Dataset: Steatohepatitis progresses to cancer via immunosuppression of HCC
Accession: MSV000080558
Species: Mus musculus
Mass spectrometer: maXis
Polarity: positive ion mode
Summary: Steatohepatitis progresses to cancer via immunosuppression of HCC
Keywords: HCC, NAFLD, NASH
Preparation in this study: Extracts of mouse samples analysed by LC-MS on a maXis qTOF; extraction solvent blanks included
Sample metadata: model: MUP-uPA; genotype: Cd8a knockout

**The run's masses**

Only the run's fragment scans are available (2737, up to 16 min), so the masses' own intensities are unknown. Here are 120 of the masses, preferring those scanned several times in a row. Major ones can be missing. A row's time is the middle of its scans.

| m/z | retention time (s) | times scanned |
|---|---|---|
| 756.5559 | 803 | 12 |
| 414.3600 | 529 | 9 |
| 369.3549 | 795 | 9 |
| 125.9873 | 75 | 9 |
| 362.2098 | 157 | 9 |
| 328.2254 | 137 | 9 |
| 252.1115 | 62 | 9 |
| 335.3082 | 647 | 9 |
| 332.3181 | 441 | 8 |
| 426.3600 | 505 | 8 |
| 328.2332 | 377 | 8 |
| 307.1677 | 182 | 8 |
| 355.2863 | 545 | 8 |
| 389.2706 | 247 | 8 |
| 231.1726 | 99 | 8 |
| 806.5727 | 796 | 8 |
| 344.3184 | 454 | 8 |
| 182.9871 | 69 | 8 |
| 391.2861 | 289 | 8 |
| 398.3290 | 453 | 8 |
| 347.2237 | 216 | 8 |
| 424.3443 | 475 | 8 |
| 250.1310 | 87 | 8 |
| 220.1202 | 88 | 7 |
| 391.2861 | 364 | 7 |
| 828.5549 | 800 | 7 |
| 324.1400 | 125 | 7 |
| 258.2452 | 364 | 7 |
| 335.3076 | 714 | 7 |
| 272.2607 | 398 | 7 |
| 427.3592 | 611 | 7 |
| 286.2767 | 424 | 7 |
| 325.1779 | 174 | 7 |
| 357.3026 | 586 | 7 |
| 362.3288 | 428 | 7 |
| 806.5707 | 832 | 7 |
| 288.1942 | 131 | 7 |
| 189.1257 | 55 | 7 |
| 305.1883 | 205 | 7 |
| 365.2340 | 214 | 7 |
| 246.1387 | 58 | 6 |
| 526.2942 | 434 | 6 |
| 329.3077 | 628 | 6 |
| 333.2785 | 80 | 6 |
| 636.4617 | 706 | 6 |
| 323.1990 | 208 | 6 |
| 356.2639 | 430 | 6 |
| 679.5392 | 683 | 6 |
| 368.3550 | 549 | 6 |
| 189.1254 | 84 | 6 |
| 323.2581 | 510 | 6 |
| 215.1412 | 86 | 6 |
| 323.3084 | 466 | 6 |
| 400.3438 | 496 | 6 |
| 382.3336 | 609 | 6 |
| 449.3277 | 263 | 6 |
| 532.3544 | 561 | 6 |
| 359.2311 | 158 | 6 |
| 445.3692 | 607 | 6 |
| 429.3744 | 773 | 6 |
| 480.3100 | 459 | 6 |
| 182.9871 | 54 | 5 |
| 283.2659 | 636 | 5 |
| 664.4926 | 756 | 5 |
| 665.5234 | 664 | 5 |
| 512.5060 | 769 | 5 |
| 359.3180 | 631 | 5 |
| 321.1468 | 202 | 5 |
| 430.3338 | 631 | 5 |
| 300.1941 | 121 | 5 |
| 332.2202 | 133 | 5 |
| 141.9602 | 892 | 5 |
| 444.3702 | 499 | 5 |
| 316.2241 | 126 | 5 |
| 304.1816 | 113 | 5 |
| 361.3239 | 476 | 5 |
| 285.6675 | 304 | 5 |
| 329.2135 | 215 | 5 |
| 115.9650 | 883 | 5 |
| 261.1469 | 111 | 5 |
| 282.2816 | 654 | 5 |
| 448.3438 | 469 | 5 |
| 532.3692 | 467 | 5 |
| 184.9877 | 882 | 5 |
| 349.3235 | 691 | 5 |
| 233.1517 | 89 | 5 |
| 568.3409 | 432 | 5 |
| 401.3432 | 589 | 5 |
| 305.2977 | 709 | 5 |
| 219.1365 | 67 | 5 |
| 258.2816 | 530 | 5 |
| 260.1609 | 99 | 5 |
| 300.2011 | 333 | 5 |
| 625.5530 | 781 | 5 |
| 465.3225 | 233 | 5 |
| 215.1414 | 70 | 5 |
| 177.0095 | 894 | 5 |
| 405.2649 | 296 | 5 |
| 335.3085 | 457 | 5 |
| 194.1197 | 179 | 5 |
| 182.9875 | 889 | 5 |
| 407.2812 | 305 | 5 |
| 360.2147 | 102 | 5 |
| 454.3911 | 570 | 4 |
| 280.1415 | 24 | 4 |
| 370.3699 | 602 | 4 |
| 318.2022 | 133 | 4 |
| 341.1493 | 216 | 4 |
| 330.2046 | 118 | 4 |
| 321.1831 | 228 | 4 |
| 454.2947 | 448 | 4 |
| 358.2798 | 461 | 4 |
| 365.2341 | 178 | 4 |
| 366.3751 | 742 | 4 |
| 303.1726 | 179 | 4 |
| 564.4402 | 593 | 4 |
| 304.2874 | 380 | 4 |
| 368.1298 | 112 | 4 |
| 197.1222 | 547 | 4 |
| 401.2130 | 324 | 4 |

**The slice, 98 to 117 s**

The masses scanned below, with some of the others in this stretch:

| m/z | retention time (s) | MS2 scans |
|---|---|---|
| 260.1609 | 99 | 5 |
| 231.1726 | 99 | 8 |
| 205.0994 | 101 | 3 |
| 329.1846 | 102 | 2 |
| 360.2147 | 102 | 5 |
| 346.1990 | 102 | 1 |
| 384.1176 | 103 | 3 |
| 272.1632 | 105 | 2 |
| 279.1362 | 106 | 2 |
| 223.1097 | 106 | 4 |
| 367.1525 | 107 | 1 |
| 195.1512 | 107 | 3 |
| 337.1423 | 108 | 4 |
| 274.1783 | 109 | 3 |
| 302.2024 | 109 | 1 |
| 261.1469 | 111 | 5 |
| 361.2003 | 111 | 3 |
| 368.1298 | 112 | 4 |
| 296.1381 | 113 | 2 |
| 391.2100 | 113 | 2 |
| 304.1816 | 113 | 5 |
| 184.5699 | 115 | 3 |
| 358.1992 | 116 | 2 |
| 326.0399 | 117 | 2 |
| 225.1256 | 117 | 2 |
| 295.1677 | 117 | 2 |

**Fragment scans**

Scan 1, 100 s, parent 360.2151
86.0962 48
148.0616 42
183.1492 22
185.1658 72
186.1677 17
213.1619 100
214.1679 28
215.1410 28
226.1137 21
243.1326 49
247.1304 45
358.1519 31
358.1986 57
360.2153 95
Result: Ion formula probably C16H30N3O6+. Estimated probability 0.52.
Structure candidates for C16H29N3O6 [M+H]+, most likely first: Leu-Val-Glu, CC(C)CC(N)C(=O)NC(C(=O)NC(CCC(=O)O)C(=O)O)C(C)C: 10% | not listed: 90%
Peaks: 360.2153: C16H30N3O6+ (precursor) | 247.1304: C10H19N2O5+ (loss of C6H11NO) | 215.1410: C10H19N2O3+ (loss of C6H11NO3) | 213.1619: C11H21N2O2+ (loss of C5H9NO4) | 185.1658: C10H21N2O+ (loss of C6H9NO5) | 183.1492: C10H19N2O+ (loss of C6H11NO5) | 148.0616: C5H10NO4+ | 86.0962: C5H12N+

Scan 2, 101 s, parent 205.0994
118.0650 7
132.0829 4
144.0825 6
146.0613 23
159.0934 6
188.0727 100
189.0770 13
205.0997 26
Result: Likely Tryptophan, NC(Cc1c[nH]c2ccccc12)C(=O)O (C11H12N2O2, [M+H]+). Estimated probability 0.84. Class: Indoles and derivatives.
Structure candidates for C11H12N2O2 [M+H]+, most likely first: Tryptophan, NC(Cc1c[nH]c2ccccc12)C(=O)O: 84% | not listed: 16%
Peaks: 205.0997: C11H13N2O2+ (precursor) | 188.0727: C11H10NO2+ (loss of NH3) | 159.0934: C10H11N2+ tryptophan immonium | 146.0613: C9H8NO+ (loss of C2H5NO) | 144.0825: C10H10N+ (loss of CH3NO2) | 132.0829: C9H10N+ from *Cc1c[nH]c2ccccc12 | 118.0650: C8H8N+ from *c1c[nH]c2ccccc12

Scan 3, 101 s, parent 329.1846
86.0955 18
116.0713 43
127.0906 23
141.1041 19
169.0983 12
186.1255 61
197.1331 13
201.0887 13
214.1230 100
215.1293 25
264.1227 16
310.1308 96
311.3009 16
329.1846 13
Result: [M+H]+ of C14H24N4O5; a weak lead is Asn-Val-Pro, CC(C)C(NC(=O)C(N)CC(N)=O)C(=O)N1CCCC1C(=O)O or something close to it. Estimated probability 0.50.
Structure candidates for C14H24N4O5 [M+H]+, most likely first: Asn-Val-Pro, CC(C)C(NC(=O)C(N)CC(N)=O)C(=O)N1CCCC1C(=O)O: 43% | not listed: 57%
Peaks: 329.1846: C14H25N4O5+ (precursor) | 201.0887: C8H13N2O4+ (loss of C6H12N2O) | 186.1255: C8H16N3O2+ (loss of C6H9NO3) | 169.0983: C8H13N2O2+ (loss of C6H12N2O3) | 141.1041: C7H13N2O+ (loss of C7H12N2O4) | 116.0713: C5H10NO2+ | 86.0955: C5H12N+

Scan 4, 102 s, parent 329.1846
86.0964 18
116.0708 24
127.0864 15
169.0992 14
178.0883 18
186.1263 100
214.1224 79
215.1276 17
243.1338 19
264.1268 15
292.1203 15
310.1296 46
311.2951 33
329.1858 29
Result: Ion C14H25N4O5+, likely [M+H]+ of C14H24N4O5; structure open. Estimated probability 0.94.
Structure candidates for C14H24N4O5 [M+H]+, most likely first: Asn-Val-Pro, CC(C)C(NC(=O)C(N)CC(N)=O)C(=O)N1CCCC1C(=O)O: 43% | not listed: 57%
Peaks: 329.1858: C14H25N4O5+ (precursor) | 243.1338: C11H19N2O4+ (loss of C3H6N2O) | 186.1263: C8H16N3O2+ (loss of C6H9NO3) | 178.0883: C10H12NO2+ (loss of C4H13N3O3) | 169.0992: C8H13N2O2+ (loss of C6H12N2O3) | 127.0864: C6H11N2O+ | 116.0708: C5H10NO2+ | 86.0964: C5H12N+

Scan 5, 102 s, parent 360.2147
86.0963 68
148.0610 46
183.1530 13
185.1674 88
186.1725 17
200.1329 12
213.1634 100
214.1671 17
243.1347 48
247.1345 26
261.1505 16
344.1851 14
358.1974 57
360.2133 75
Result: Ion C16H30N3O6+, likely [M+H]+ of C16H29N3O6; structure open. A better scan would help confirm this. Estimated probability 0.72.
Structure candidates for C16H29N3O6 [M+H]+, most likely first: Leu-Val-Glu, CC(C)CC(N)C(=O)NC(C(=O)NC(CCC(=O)O)C(=O)O)C(C)C: 11% | Ile-Val-Glu, CCC(C)C(N)C(=O)NC(C(=O)NC(CCC(=O)O)C(=O)O)C(C)C: 6% | Val-Leu-Glu, CC(C)CC(NC(=O)C(N)C(C)C)C(=O)NC(CCC(=O)O)C(=O)O: 3% | Val-Ile-Glu, CCC(C)C(NC(=O)C(N)C(C)C)C(=O)NC(CCC(=O)O)C(=O)O: 3% | not listed: 77%
Peaks: 360.2133: C16H30N3O6+ (precursor) | 344.1851: C15H26N3O6+ (loss of CH4) | 247.1345: C15H19O3+ | 243.1347: C11H19N2O4+ (loss of C5H11NO2) | 213.1634: C11H21N2O2+ (loss of C5H9NO4) | 185.1674: C10H21N2O+ (loss of C6H9NO5) | 148.0610: C5H10NO4+ | 86.0963: C5H12N+

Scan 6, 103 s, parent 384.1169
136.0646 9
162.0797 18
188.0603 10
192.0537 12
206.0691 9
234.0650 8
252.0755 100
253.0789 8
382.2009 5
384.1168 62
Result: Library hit: S-N6-succinyladenosine; C14H17N5O8; [M+H]+; O=C(O)CC(Nc1ncnc2c1ncn2C1OC(CO)C(O)C1O)C(=O)O. Class: Nucleosides, nucleotides, and analogues / Purine nucleosides.
Peaks: 384.1168: C14H18N5O8+ (precursor) | 252.0755: C9H10N5O4+ from *n1cnc2c(NC(CC(=O)O)C(=O)O)ncnc21 | 162.0797: C7H8N5+

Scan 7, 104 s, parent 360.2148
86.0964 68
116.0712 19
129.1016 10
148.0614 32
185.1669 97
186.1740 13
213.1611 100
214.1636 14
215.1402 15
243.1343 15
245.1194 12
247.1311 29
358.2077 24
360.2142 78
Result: Ion C16H30N3O6+, likely [M+H]+ of C16H29N3O6; structure open. Estimated probability 0.92.
Structure candidates for C16H29N3O6 [M+H]+, most likely first: Leu-Val-Glu, CC(C)CC(N)C(=O)NC(C(=O)NC(CCC(=O)O)C(=O)O)C(C)C: 18% | Ile-Val-Glu, CCC(C)C(N)C(=O)NC(C(=O)NC(CCC(=O)O)C(=O)O)C(C)C: 9% | Val-Leu-Glu, CC(C)CC(NC(=O)C(N)C(C)C)C(=O)NC(CCC(=O)O)C(=O)O: 4% | not listed: 69%
Peaks: 247.1311: C10H19N2O5+ (loss of C6H11NO) | 245.1194: C15H17O3+ | 243.1343: C11H19N2O4+ (loss of C5H11NO2) | 215.1402: C10H19N2O3+ (loss of C6H11NO3) | 213.1611: C11H21N2O2+ (loss of C5H9NO4) | 185.1669: C10H21N2O+ (loss of C6H9NO5) | 148.0614: C5H10NO4+ | 129.1016: C6H13N2O+ | 116.0712: C5H10NO2+ | 86.0964: C5H12N+

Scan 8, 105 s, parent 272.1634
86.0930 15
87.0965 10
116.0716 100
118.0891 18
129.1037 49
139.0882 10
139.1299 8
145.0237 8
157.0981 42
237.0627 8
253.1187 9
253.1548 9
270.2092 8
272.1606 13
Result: Ion formula probably C12H22N3O4+. A better scan would help confirm this. Estimated probability 0.68.
Peaks: 272.1606: C12H22N3O4+ (precursor) | 157.0981: C7H13N2O2+ (loss of C5H9NO2) | 145.0237: C4H5N2O4+ (loss of C8H17N) | 139.0882: C7H11N2O+ (loss of C5H11NO3) | 129.1037: C6H13N2O+ (loss of C6H9NO3) | 116.0716: C5H10NO2+ (loss of C7H12N2O2)

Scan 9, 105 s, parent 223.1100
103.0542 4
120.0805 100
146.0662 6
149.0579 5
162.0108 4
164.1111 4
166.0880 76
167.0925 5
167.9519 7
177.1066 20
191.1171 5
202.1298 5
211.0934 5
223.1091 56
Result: [M+H]+ of C11H14N2O3; a weak lead is Glycyl-phenylalanine, NCC(=O)NC(Cc1ccccc1)C(=O)O or something close to it. Estimated probability 0.54. Class: Carboxylic acids and derivatives. A better scan would help confirm this.
Peaks: 223.1091: C11H15N2O3+ (precursor) | 166.0880: C9H12NO2+ (loss of C2H3NO) | 120.0805: C8H10N+ (loss of C3H5NO3) | 103.0542: C8H7+ (loss of C3H8N2O3)

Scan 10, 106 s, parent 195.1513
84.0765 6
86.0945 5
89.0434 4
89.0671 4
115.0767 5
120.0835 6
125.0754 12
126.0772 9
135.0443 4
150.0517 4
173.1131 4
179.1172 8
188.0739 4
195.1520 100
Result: Formula: undetermined. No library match.

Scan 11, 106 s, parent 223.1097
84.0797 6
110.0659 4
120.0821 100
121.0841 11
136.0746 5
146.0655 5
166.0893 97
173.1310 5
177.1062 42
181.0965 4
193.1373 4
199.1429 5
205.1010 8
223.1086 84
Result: [M+H]+ of C11H14N2O3; a weak lead is Glycyl-phenylalanine, NCC(=O)NC(Cc1ccccc1)C(=O)O or something close to it. Estimated probability 0.54. Class: Carboxylic acids and derivatives. A better scan would help confirm this.
Peaks: 223.1086: C11H15N2O3+ (precursor) | 205.1010: C11H13N2O2+ (loss of H2O) | 181.0965: C9H13N2O2+ (loss of C2H2O) | 166.0893: C9H12NO2+ (loss of C2H3NO) | 120.0821: C8H10N+ (loss of C3H5NO3) | 84.0797: C5H10N+ (loss of C6H5NO3)

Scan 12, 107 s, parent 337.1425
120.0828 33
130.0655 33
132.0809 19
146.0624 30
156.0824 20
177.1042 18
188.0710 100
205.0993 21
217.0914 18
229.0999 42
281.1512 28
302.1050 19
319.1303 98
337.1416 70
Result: Ion formula probably C16H21N2O6+. Estimated probability 0.59.
Peaks: 337.1416: C16H21N2O6+ (precursor) | 319.1303: C16H19N2O5+ (loss of H2O) | 302.1050: C16H16NO5+ (loss of H2O + NH3) | 281.1512: C14H21N2O4+ (loss of C2O2) | 229.0999: C13H13N2O2+ (loss of C3H8O4) | 205.0993: C11H13N2O2+ (loss of C5H8O4) | 188.0710: C11H10NO2+ (loss of C5H11NO4) | 177.1042: C10H13N2O+ (loss of C6H8O5) | 156.0824: C11H10N+ (loss of C5H11NO6) | 146.0624: C9H8NO+ (loss of C7H13NO5) | 132.0809: C9H10N+ | 130.0655: C9H8N+ | 120.0828: C8H10N+

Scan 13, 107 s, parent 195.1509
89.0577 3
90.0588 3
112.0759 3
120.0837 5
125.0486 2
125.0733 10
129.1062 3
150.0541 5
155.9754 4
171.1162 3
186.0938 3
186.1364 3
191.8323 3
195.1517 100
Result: Ion formula probably C11H19N2O+. Another ion of the same compound would help confirm this.

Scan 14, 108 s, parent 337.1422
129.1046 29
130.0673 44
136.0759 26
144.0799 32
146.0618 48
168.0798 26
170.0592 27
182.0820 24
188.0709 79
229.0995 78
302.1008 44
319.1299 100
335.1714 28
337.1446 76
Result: Ion C16H21N2O6+, likely [M+H]+ of C16H20N2O6; structure open. Estimated probability 0.77.
Structure candidates for C16H20N2O6 [M+H]+, most likely first: NC(Cc1cn(C2OC(CO)C(O)C2O)c2ccccc12)C(=O)O (in silico): 11% | not listed: 89%
Peaks: 337.1446: C16H21N2O6+ (precursor) | 319.1299: C16H19N2O5+ (loss of H2O) | 229.0995: C13H13N2O2+ (loss of C3H8O4) | 188.0709: C11H10NO2+ (loss of C5H11NO4) | 182.0820: C9H12NO3+ (loss of C7H9NO3) | 146.0618: C9H8NO+ (loss of C7H13NO5) | 136.0759: C8H10NO+ | 130.0673: C9H8N+ | 129.1046: C6H13N2O+

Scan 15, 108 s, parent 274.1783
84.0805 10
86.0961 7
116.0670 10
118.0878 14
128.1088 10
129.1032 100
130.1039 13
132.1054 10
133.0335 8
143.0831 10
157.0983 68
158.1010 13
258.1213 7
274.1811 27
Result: Ion C12H24N3O4+, likely [M+H]+ of C12H23N3O4; structure open. Estimated probability 0.92.
Peaks: 274.1811: C12H24N3O4+ (precursor) | 157.0983: C7H13N2O2+ (loss of C5H11NO2) | 143.0831: C6H11N2O2+ (loss of C6H13NO2) | 129.1032: C6H13N2O+ (loss of C6H11NO3) | 128.1088: C7H14NO+ (loss of C5H10N2O3) | 118.0878: C5H12NO2+ (loss of C7H12N2O2) | 86.0961: C5H12N+ (loss of C7H12N2O4) | 84.0805: C5H10N+ (loss of C7H14N2O4)

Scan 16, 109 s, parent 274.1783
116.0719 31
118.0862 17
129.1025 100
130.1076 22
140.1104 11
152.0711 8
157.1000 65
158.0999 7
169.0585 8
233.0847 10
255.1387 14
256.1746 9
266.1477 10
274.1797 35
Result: [M+H]+ of C12H23N3O4; a weak lead is Gly-Val-Val, CC(C)C(NC(=O)C(NC(=O)CN)C(C)C)C(=O)O or something close to it. A better scan would help confirm this. Estimated probability 0.56.
Peaks: 274.1797: C12H24N3O4+ (precursor) | 157.1000: C7H13N2O2+ (loss of C5H11NO2) | 129.1025: C6H13N2O+ (loss of C6H11NO3) | 118.0862: C5H12NO2+ (loss of C7H12N2O2) | 116.0719: C5H10NO2+ (loss of C7H14N2O2)

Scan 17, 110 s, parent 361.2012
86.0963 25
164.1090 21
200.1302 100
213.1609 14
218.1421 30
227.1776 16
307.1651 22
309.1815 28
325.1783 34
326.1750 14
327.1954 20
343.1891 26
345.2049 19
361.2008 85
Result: Ion formula probably C16H29N2O7+. Estimated probability 0.74.
Peaks: 361.2008: C16H29N2O7+ (precursor) | 343.1891: C16H27N2O6+ (loss of H2O) | 325.1783: C16H25N2O5+ (loss of 2 H2O) | 227.1776: C12H23N2O2+ (loss of C4H6O5) | 218.1421: C10H20NO4+ (loss of C6H9NO3) | 213.1609: C11H21N2O2+ (loss of C5H8O5) | 200.1302: C10H18NO3+ (loss of C6H11NO4) | 164.1090: C10H14NO+ (loss of C6H15NO6) | 86.0963: C5H12N+

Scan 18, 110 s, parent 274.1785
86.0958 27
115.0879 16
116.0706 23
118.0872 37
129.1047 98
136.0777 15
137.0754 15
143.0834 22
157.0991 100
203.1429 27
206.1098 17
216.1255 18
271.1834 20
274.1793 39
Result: Ion formula probably C12H24N3O4+. A better scan would help confirm this. Estimated probability 0.84.
Structure candidates for C12H23N3O4 [M+H]+, most likely first: Ala-Ala-Leu, CC(C)CC(NC(=O)C(C)NC(=O)C(C)N)C(=O)O: 22% | Ala-Ala-Ile, CCC(C)C(NC(=O)C(C)NC(=O)C(C)N)C(=O)O: 5% | not listed: 73%
Peaks: 274.1793: C12H24N3O4+ (precursor) | 216.1255: C10H18NO4+ (loss of C2H6N2) | 157.0991: C7H13N2O2+ (loss of C5H11NO2) | 143.0834: C6H11N2O2+ (loss of C6H13NO2) | 136.0777: C8H10NO+ | 129.1047: C6H13N2O+ (loss of C6H11NO3) | 118.0872: C5H12NO2+ (loss of C7H12N2O2) | 116.0706: C5H10NO2+ (loss of C7H14N2O2) | 115.0879: C5H11N2O+ (loss of C7H13NO3) | 86.0958: C5H12N+ (loss of C7H12N2O4)

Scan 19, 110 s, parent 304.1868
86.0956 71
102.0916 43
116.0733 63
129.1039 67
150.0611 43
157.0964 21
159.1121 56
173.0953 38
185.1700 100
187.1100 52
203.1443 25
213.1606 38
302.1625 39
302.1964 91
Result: Ion formula probably C13H26N3O5+. A better scan would help confirm this.

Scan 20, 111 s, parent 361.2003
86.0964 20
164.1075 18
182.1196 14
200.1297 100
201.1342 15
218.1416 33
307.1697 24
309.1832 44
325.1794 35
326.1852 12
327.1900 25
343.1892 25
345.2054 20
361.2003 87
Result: Ion formula probably C16H29N2O7+. Estimated probability 0.74.
Peaks: 361.2003: C16H29N2O7+ (precursor) | 343.1892: C16H27N2O6+ (loss of H2O) | 325.1794: C16H25N2O5+ (loss of 2 H2O) | 307.1697: C16H23N2O4+ (loss of 3 H2O) | 218.1416: C10H20NO4+ (loss of C6H9NO3) | 200.1297: C10H18NO3+ (loss of C6H11NO4) | 182.1196: C10H16NO2+ (loss of C6H13NO5) | 164.1075: C10H14NO+ (loss of C6H15NO6) | 86.0964: C5H12N+

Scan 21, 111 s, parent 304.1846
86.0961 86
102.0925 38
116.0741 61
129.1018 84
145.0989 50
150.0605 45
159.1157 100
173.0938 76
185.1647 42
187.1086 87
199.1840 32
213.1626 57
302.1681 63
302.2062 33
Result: Small ions: 86.0961 C5H12N+. Commonly read as 86.0961 (leucine or isoleucine immonium), though other structures fit. Formula: undetermined. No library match.

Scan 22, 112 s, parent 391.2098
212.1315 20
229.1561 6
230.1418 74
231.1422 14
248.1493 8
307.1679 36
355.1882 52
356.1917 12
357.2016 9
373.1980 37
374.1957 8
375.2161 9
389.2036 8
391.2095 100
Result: Ion C17H31N2O8+, likely [M+H]+ of C17H30N2O8; structure open. Estimated probability 0.94. Class: Carboxylic acids and derivatives.
Peaks: 391.2095: C17H31N2O8+ (precursor) | 373.1980: C17H29N2O7+ (loss of H2O) | 355.1882: C17H27N2O6+ (loss of 2 H2O) | 307.1679: C16H23N2O4+ | 248.1493: C11H22NO5+ (loss of C6H9NO3) | 230.1418: C11H20NO4+ (loss of C6H11NO4) | 229.1561: C11H21N2O3+ (loss of C6H10O5) | 212.1315: C11H18NO3+ (loss of C6H13NO5)

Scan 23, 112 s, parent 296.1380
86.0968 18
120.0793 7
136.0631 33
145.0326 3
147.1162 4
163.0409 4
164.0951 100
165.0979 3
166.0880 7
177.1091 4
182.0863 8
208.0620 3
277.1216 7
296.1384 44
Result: [M+H]+ of C12H17N5O4; a weak lead is N6,N6-Dimethyladenosine, CN(C)c1ncnc2c1ncn2C1OC(CO)C(O)C1O or something close to it. Estimated probability 0.62. Class: Purine nucleosides.
Peaks: 296.1384: C12H18N5O4+ (precursor) | 166.0880: C9H12NO2+ (loss of C3H6N4O2) | 164.0951: C7H10N5+ (loss of C5H8O4) | 163.0409: C9H7O3+ (loss of C3H11N5O) | 86.0968: C5H12N+

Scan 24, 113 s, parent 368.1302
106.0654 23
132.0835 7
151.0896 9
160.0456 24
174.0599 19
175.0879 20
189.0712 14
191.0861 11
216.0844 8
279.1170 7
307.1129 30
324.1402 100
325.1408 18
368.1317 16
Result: [M+H]+ of C16H21N3O5S; a weak lead is CC1(C)SC(C(NC(=O)C(N)c2ccccc2)C(=O)O)NC1C(=O)O or something close to it. Estimated probability 0.51. Class: Carboxylic acids and derivatives.
Peaks: 368.1317: C16H22N3O5S+ (precursor) | 324.1402: C15H22N3O3S+ (loss of CO2) | 307.1129: C15H19N2O3S+ (loss of CH3NO2) | 279.1170: C14H19N2O2S+ (loss of C2H3NO3) | 216.0844: C13H14NS+ (loss of C3H8N2O5) | 175.0879: C10H11N2O+ (loss of C6H11NO4S) | 174.0599: C7H12NO2S+ (loss of C9H10N2O3) | 160.0456: C6H10NO2S+ | 106.0654: C7H8N+

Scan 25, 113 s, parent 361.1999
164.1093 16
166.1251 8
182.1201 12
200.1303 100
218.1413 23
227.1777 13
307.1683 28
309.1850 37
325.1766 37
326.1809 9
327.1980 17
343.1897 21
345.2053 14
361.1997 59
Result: Ion C16H29N2O7+, likely [M+H]+ of C16H28N2O7; structure open. Estimated probability 0.79.
Peaks: 361.1997: C16H29N2O7+ (precursor) | 343.1897: C16H27N2O6+ (loss of H2O) | 325.1766: C16H25N2O5+ (loss of 2 H2O) | 307.1683: C16H23N2O4+ (loss of 3 H2O) | 227.1777: C12H23N2O2+ (loss of C4H6O5) | 218.1413: C10H20NO4+ (loss of C6H9NO3) | 200.1303: C10H18NO3+ (loss of C6H11NO4) | 182.1201: C10H16NO2+ (loss of C6H13NO5) | 166.1251: C10H16NO+ (loss of C6H13NO6) | 164.1093: C10H14NO+ (loss of C6H15NO6)

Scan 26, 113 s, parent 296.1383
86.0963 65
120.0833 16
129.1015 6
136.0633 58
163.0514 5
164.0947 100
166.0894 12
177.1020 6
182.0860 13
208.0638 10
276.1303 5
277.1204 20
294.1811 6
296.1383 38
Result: Ion C12H18N5O4+, likely [M+H]+ of C12H17N5O4; structure open. Estimated probability 0.91. Class: Purine nucleosides. A better scan would help confirm this.
Structure candidates for C12H17N5O4 [M+H]+, most likely first: n6-ethyladenosine, CCNc1ncnc2c1ncn2C1OC(CO)C(O)C1O: 29% | N6,N6-Dimethyladenosine, CN(C)c1ncnc2c1ncn2C1OC(CO)C(O)C1O: 6% | not listed: 65%
Peaks: 296.1383: C12H18N5O4+ (precursor) | 166.0894: C9H12NO2+ (loss of C3H6N4O2) | 164.0947: C7H10N5+ (loss of C5H8O4) | 163.0514: C8H7N2O2+ (loss of C4H11N3O2) | 120.0833: C8H10N+ (loss of C4H8N4O4) | 86.0963: C5H12N+

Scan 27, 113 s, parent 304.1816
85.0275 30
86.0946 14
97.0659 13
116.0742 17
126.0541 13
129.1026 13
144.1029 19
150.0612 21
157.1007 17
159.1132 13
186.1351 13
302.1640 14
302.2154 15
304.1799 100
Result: Ion formula probably C15H22N5O2+. A better scan would help confirm this. Estimated probability 0.74.
Structure candidates for C15H21N5O2 [M+H]+, most likely first: N=C(N)NCCCC1NC(=O)C(Cc2ccccc2)NC1=O: 47% | not listed: 53%
Peaks: 304.1799: C15H22N5O2+ (precursor) | 186.1351: C7H16N5O+ (loss of C8H6O) | 159.1132: C7H15N2O2+ (loss of C8H7N3) | 157.1007: C12H13+ (loss of C3H9N5O2) | 144.1029: C7H14NO2+ (loss of C8H8N4) | 129.1026: C6H13N2O+ (loss of C9H9N3O) | 97.0659: C6H9O+

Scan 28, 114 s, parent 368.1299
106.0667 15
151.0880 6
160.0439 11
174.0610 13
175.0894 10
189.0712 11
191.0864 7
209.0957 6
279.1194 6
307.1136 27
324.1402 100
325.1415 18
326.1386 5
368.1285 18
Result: [M+H]+ of C16H21N3O5S; a weak lead is CC1(C)SC(C(NC(=O)C(N)c2ccccc2)C(=O)O)NC1C(=O)O or something close to it. Estimated probability 0.51. Class: Carboxylic acids and derivatives.
Peaks: 368.1285: C16H22N3O5S+ (precursor) | 324.1402: C15H22N3O3S+ (loss of CO2) | 307.1136: C15H19N2O3S+ (loss of CH3NO2) | 279.1194: C14H19N2O2S+ (loss of C2H3NO3) | 174.0610: C7H12NO2S+ (loss of C9H10N2O3) | 160.0439: C6H10NO2S+ | 151.0880: C8H11N2O+ | 106.0667: C7H8N+

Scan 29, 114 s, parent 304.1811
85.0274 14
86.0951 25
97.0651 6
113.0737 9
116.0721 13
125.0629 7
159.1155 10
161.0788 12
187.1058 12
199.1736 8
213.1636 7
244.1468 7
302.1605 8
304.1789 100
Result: Ion formula probably C15H22N5O2+. A better scan would help confirm this.

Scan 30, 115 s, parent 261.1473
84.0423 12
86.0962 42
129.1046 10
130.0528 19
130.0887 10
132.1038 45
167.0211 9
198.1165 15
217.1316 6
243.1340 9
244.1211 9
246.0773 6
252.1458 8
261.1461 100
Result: [M+H]+ of C11H20N2O5; a weak lead is gamma-Glutamylleucine, CC(C)CC(NC(=O)CCC(N)C(=O)O)C(=O)O or something close to it. Estimated probability 0.58. Class: Carboxylic acids and derivatives.
Structure candidates for C11H20N2O5 [M+H]+, most likely first: gamma-Glutamylleucine, CC(C)CC(NC(=O)CCC(N)C(=O)O)C(=O)O: 42% | gamma-Glu-Ile, CCC(C)C(NC(=O)CCC(N)C(=O)O)C(=O)O: 23% | 2-[[(4S)-4-amino-4-carboxybutanoyl]amino]hexanoic acid, CCCCC(NC(=O)CCC(N)C(=O)O)C(=O)O: 10% | not listed: 25%
Peaks: 261.1461: C11H21N2O5+ (precursor) | 244.1211: C11H18NO5+ (loss of NH3) | 243.1340: C11H19N2O4+ (loss of H2O) | 132.1038: C6H14NO2+ (loss of C5H7NO3) | 130.0887: C6H12NO2+ (loss of C5H9NO3) | 129.1046: C6H13N2O+ (loss of C5H8O4) | 86.0962: C5H12N+ (loss of C6H9NO5)

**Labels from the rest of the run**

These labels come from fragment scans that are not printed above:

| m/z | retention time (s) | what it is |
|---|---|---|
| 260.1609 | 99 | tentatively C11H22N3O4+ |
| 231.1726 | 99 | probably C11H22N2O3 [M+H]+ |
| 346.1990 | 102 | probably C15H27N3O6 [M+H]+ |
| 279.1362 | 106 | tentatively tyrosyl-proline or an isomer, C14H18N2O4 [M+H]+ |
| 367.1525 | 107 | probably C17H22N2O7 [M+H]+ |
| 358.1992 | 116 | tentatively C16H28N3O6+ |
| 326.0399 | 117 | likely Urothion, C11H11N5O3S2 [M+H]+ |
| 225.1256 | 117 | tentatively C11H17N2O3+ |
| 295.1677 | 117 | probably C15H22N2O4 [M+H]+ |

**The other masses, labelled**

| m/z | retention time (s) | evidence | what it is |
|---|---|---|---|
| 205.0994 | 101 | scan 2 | likely Tryptophan, C11H12N2O2 [M+H]+ |
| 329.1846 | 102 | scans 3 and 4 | tentatively Asn-Val-Pro or an isomer, C14H24N4O5 [M+H]+ |
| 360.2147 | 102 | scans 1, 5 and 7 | probably C16H29N3O6 [M+H]+ |
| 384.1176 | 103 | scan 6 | putatively S-N6-succinyladenosine, C14H17N5O8 [M+H]+ |
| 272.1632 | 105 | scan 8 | tentatively C12H22N3O4+ |
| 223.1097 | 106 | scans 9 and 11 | tentatively Glycyl-phenylalanine or an isomer, C11H14N2O3 [M+H]+ |
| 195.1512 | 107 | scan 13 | tentatively C11H19N2O+ |
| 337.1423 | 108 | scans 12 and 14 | probably C16H20N2O6 [M+H]+ |
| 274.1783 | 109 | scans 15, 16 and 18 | tentatively Gly-Val-Val or an isomer, C12H23N3O4 [M+H]+ |
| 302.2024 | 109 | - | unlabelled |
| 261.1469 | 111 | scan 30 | tentatively gamma-Glutamylleucine or an isomer, C11H20N2O5 [M+H]+ |
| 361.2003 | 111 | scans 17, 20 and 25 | probably C16H28N2O7 [M+H]+ |
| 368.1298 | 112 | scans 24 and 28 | tentatively CC1(C)SC(C(NC(=O)C(N)c2ccccc2)C(=O)O)NC1C(=O)O or an isomer, C16H21N3O5S [M+H]+ |
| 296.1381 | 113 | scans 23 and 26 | tentatively N6,N6-Dimethyladenosine or an isomer, C12H17N5O4 [M+H]+ |
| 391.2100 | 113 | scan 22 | probably C17H30N2O8 [M+H]+ |
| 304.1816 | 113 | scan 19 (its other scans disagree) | tentatively C13H26N3O5+ |
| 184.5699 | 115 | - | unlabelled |